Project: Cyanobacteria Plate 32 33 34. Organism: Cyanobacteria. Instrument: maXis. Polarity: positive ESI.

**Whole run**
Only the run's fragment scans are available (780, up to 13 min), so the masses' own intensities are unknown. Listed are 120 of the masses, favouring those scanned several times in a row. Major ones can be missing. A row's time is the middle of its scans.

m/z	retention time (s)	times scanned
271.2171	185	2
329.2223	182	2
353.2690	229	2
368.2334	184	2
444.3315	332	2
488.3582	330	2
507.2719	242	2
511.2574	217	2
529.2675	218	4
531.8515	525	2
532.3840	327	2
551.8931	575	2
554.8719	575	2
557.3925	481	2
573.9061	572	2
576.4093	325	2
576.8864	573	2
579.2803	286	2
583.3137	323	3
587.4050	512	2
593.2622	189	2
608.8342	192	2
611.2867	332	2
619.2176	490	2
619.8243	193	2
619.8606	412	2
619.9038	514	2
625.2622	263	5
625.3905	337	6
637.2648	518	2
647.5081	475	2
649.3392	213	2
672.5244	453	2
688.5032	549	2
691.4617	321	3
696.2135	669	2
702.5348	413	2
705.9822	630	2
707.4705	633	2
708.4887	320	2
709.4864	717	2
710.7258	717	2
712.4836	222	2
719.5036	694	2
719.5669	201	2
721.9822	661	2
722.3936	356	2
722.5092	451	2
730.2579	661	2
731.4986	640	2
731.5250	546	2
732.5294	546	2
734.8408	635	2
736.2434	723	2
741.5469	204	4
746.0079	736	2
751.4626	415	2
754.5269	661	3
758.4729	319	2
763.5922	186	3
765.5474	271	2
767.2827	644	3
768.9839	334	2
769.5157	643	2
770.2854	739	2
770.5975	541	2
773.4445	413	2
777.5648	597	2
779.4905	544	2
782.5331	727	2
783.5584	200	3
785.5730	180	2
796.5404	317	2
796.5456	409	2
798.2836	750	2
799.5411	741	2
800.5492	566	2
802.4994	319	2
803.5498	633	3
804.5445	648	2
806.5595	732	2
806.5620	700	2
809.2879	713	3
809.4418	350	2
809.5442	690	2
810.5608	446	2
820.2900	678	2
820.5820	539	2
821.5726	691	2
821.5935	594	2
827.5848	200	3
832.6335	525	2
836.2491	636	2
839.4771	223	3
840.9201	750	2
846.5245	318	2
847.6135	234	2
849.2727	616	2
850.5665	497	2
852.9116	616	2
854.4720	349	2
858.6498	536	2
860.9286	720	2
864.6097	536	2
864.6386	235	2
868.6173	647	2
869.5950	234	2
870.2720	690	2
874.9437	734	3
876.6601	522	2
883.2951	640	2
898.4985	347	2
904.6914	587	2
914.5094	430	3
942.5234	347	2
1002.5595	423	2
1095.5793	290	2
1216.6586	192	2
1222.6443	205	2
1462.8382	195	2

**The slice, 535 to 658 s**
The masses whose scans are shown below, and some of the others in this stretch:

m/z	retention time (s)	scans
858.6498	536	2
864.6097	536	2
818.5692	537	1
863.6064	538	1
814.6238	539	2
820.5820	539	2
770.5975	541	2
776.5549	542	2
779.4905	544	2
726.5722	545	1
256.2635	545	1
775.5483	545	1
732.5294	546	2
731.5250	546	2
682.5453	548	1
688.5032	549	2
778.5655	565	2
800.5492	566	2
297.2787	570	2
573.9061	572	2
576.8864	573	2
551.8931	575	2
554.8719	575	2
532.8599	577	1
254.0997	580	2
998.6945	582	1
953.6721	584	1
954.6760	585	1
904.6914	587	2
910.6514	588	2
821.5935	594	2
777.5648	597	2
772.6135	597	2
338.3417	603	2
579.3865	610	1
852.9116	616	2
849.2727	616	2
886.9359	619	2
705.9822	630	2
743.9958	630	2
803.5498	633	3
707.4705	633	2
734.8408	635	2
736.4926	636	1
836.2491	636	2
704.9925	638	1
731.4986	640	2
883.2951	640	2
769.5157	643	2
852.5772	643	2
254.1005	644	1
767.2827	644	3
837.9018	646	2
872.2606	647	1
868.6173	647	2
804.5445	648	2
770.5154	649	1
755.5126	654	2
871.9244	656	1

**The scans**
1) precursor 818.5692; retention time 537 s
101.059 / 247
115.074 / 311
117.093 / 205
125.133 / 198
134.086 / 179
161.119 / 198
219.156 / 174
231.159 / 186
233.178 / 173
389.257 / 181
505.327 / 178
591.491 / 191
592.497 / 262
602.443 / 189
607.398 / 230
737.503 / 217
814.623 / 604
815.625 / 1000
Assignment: By mass alone: 125.133 C9H17+.

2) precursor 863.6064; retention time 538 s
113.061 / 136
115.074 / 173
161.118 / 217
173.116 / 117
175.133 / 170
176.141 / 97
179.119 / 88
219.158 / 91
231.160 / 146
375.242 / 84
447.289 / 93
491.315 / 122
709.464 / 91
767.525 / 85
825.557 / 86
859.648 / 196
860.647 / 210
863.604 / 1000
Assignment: By mass alone: 161.118 C8H17O3+.

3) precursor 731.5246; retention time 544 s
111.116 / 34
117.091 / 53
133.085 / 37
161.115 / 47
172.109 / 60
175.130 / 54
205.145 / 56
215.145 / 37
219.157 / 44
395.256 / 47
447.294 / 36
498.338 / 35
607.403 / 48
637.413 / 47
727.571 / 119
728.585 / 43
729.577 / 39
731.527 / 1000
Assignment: Ion formula probably C38H76NaO11+. Another ion of the same compound would help confirm this.

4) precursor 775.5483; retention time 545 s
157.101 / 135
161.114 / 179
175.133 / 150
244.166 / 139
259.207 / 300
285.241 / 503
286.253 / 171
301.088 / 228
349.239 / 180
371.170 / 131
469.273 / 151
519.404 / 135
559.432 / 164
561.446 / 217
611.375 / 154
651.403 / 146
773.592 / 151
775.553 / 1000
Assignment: By mass alone: 157.101 C12H13+.

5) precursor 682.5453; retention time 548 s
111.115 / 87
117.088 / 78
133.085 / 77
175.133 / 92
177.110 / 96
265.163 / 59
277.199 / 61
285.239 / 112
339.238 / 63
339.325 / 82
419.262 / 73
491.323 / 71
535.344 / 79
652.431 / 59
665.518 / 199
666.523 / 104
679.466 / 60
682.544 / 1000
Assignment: Mass differences fit NH3 to 665.518.

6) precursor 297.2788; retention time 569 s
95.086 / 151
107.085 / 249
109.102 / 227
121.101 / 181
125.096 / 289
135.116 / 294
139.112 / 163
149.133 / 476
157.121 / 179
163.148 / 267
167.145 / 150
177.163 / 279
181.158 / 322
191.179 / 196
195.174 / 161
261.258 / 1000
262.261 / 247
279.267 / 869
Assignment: Ion formula C19H37O2+; adduct and structure open. Confidence 1.00.
Peak assignments: 279.267: C19H35O+ loss of H2O | 261.258: C19H33+ loss of 2 H2O | 195.174: C13H23O+ | 181.158: C12H21O+ | 163.148: C12H19+ | 157.121: C9H17O2+ | 149.133: C11H17+ | 139.112: C9H15O+ | 135.116: C10H15+ | 125.096: C8H13O+ | 121.101: C9H13+ | 109.102: C8H13+ | 107.085: C8H11+ | 95.086: C7H11+

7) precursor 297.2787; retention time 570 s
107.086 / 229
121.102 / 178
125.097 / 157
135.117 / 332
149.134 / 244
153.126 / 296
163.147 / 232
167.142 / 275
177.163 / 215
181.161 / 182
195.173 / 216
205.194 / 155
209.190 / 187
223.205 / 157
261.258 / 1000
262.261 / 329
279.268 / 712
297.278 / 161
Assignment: Ion formula C19H37O2+; adduct and structure open. Confidence 1.00.
Peak assignments: 297.278: C19H37O2+ precursor | 279.268: C19H35O+ loss of H2O | 261.258: C19H33+ loss of 2 H2O | 223.205: C15H27O+ loss of C4H10O | 209.190: C14H25O+ loss of C5H12O | 167.142: C11H19O+ | 135.117: C10H15+ | 121.102: C9H13+ | 107.086: C8H11+

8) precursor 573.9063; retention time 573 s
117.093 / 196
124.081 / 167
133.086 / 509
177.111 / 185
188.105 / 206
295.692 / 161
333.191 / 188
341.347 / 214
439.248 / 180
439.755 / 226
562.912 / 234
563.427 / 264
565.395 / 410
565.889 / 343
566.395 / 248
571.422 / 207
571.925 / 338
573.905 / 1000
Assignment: By mass alone: 133.086 C6H13O3+. Possible markers: 133.086 (polyethylene glycol unit).

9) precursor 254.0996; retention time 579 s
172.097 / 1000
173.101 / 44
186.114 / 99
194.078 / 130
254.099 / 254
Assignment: Ion C10H17NNaO5+, likely [M+Na]+ of C10H17NO5; structure open. Confidence 0.91. Likely class: Carboxylic acids and derivatives.
Peak assignments: 254.099: C10H17NNaO5+ precursor | 194.078: C8H13NNaO3+ loss of C2H4O2 | 186.114: C9H16NO3+ loss of CHNaO2 | 172.097: C8H14NO3+ loss of C2H3NaO2
Ranked candidates for C10H17NO5 [M+Na]+: 42% 2-[acetyl(2-acetyloxyethyl)amino]ethyl acetate, CC(=O)OCCN(CCOC(C)=O)C(C)=O | 4% (2-acetamido-3-acetyloxybutyl) acetate, CC(=O)NC(COC(C)=O)C(C)OC(C)=O | 3% CC(=O)OCC(COC(C)=O)N(C)C(C)=O (in silico) | 51% not listed

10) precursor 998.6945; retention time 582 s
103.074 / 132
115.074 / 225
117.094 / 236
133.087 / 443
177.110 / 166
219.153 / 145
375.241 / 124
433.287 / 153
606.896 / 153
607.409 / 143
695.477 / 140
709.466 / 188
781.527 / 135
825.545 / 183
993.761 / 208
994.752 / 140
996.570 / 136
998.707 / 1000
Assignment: By mass alone: 133.087 C6H13O3+. Possible markers: 133.087 (polyethylene glycol unit).

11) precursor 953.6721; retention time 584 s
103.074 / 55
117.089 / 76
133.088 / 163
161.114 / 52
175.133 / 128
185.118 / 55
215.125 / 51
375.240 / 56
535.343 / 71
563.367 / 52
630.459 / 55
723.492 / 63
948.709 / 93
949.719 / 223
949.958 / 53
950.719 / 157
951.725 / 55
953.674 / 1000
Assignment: Ion formula probably C48H98NaO16+. Another ion of the same compound would help confirm this.

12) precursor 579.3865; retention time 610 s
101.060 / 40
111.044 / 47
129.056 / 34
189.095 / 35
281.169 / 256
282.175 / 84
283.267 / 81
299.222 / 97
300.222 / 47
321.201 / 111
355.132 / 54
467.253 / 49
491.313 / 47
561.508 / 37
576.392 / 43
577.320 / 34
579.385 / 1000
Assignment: Ion formula C31H56NaO8+; adduct and structure open. Another ion of the same compound would help confirm this.

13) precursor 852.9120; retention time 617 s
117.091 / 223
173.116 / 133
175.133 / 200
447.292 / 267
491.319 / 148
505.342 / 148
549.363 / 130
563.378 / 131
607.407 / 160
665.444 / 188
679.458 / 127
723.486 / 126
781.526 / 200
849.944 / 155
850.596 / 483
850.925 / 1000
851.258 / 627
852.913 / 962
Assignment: By mass alone: 117.091 C6H13O2+.

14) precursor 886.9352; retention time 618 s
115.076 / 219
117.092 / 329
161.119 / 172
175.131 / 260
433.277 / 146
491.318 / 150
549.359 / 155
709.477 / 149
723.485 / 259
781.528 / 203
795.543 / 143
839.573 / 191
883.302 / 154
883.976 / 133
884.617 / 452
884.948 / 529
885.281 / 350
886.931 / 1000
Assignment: By mass alone: 117.092 C6H13O2+.

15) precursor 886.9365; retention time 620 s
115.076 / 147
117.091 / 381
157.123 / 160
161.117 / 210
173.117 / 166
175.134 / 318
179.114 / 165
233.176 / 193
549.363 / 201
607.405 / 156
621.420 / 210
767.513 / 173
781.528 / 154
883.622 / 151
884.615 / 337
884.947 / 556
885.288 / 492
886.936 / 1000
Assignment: By mass alone: 115.076 C6H11O2+.

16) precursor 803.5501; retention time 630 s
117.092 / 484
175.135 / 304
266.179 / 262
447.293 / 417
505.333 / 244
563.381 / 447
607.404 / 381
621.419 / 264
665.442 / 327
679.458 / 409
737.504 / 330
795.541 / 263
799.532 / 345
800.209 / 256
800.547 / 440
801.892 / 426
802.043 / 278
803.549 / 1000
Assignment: Ion formula probably C48H76NaO8+. A better scan would help confirm this.

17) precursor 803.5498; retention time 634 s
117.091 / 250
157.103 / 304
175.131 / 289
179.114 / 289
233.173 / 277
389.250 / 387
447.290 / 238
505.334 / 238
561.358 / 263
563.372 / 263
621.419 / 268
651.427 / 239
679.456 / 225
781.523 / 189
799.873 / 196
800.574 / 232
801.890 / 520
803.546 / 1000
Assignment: Ion formula probably C48H76NaO8+. A better scan would help confirm this.

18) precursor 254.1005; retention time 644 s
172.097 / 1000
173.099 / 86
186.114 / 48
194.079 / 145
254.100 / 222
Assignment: Ion C10H17NNaO5+, likely [M+Na]+ of C10H17NO5; structure open. Confidence 0.91. Likely class: Carboxylic acids and derivatives.
Peak assignments: 254.100: C10H17NNaO5+ precursor | 194.079: C8H13NNaO3+ loss of C2H4O2 | 172.097: C8H14NO3+ loss of C2H3NaO2
Ranked candidates for C10H17NO5 [M+Na]+: 42% 2-[acetyl(2-acetyloxyethyl)amino]ethyl acetate, CC(=O)OCCN(CCOC(C)=O)C(C)=O | 4% (2-acetamido-3-acetyloxybutyl) acetate, CC(=O)NC(COC(C)=O)C(C)OC(C)=O | 3% CC(=O)OCC(COC(C)=O)N(C)C(C)=O (in silico) | 51% not listed

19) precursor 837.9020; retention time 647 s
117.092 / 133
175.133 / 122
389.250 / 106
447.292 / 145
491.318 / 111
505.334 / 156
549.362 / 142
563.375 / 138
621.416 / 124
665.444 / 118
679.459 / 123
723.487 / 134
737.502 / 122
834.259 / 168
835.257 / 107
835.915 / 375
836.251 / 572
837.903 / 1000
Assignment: By mass alone: 117.092 C6H13O2+.

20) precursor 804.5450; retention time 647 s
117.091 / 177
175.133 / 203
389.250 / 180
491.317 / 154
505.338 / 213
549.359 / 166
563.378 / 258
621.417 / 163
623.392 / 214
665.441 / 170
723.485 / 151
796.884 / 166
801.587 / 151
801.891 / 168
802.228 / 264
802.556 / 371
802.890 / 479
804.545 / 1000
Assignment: By mass alone: 117.091 C6H13O2+.

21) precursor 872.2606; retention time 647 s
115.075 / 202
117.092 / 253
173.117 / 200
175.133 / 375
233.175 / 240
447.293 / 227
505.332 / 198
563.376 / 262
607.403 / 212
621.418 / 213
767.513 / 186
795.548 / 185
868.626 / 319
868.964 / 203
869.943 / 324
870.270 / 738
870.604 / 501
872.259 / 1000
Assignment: By mass alone: 117.092 C6H13O2+.

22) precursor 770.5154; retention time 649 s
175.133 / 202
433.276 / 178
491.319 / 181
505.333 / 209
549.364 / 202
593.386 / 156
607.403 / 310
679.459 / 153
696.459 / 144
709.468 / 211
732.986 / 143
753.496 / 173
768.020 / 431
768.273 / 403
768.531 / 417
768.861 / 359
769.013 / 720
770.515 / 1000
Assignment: Not annotated.

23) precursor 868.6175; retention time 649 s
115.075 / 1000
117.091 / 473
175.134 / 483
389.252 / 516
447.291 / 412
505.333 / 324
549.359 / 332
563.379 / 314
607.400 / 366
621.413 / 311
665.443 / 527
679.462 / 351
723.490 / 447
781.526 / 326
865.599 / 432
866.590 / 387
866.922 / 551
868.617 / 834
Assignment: By mass alone: 117.091 C6H13O2+.

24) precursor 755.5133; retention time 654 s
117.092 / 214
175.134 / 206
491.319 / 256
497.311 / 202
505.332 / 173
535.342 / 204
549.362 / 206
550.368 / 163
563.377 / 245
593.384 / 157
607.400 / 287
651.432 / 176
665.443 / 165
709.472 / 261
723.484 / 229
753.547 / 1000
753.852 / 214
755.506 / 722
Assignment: Mass differences fit CH4O to 723.484, C2H6O to 709.472. By mass alone: 117.092 C6H13O2+.

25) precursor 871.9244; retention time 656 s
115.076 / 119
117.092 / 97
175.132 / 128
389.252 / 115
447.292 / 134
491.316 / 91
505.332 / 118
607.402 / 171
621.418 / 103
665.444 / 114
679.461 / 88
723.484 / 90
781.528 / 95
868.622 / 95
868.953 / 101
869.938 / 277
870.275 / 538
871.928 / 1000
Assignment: By mass alone: 117.092 C6H13O2+, 115.076 C6H11O2+.

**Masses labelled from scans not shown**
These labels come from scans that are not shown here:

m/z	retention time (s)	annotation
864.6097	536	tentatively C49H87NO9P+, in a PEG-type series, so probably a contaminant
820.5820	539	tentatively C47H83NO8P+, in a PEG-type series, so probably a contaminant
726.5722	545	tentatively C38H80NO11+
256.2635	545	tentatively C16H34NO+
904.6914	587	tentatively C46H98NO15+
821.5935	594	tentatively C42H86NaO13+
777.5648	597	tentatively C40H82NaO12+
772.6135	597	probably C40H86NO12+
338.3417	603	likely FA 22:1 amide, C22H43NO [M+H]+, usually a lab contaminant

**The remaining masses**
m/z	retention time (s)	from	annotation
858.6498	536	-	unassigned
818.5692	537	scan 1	unassigned
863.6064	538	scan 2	unassigned
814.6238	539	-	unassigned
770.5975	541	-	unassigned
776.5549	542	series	likely a PEG-type polymer or detergent, in a series with steps of C2H4O
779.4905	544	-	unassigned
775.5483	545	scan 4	unassigned
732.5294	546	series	likely a PEG-type polymer or detergent, in a series with steps of C2H4O
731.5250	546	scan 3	tentatively C38H76NaO11+
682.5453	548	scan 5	unassigned
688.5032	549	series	likely a PEG-type polymer or detergent, in a series with steps of C2H4O
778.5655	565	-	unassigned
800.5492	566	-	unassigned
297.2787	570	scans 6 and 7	C19H37O2+
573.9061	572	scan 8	unassigned
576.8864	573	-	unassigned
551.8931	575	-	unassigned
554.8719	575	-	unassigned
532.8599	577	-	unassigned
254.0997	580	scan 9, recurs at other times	probably C10H17NO5 [M+Na]+ (perhaps background, or a peak's tail)
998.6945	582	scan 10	unassigned
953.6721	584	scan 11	tentatively C48H98NaO16+
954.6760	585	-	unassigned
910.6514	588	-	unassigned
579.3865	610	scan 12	probably C31H56NaO8+
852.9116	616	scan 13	unassigned
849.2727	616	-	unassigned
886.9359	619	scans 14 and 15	unassigned
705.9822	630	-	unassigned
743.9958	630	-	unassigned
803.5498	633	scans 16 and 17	tentatively C48H76NaO8+
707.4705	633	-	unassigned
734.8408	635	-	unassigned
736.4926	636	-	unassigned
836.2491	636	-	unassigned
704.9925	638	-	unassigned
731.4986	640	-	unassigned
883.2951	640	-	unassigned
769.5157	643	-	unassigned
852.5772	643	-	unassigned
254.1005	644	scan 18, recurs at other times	probably C10H17NO5 [M+Na]+ (perhaps background, or a peak's tail)
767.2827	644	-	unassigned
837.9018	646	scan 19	unassigned
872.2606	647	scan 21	unassigned
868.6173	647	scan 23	unassigned
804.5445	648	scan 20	unassigned
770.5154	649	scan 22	unassigned
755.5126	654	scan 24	unassigned
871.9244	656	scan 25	unassigned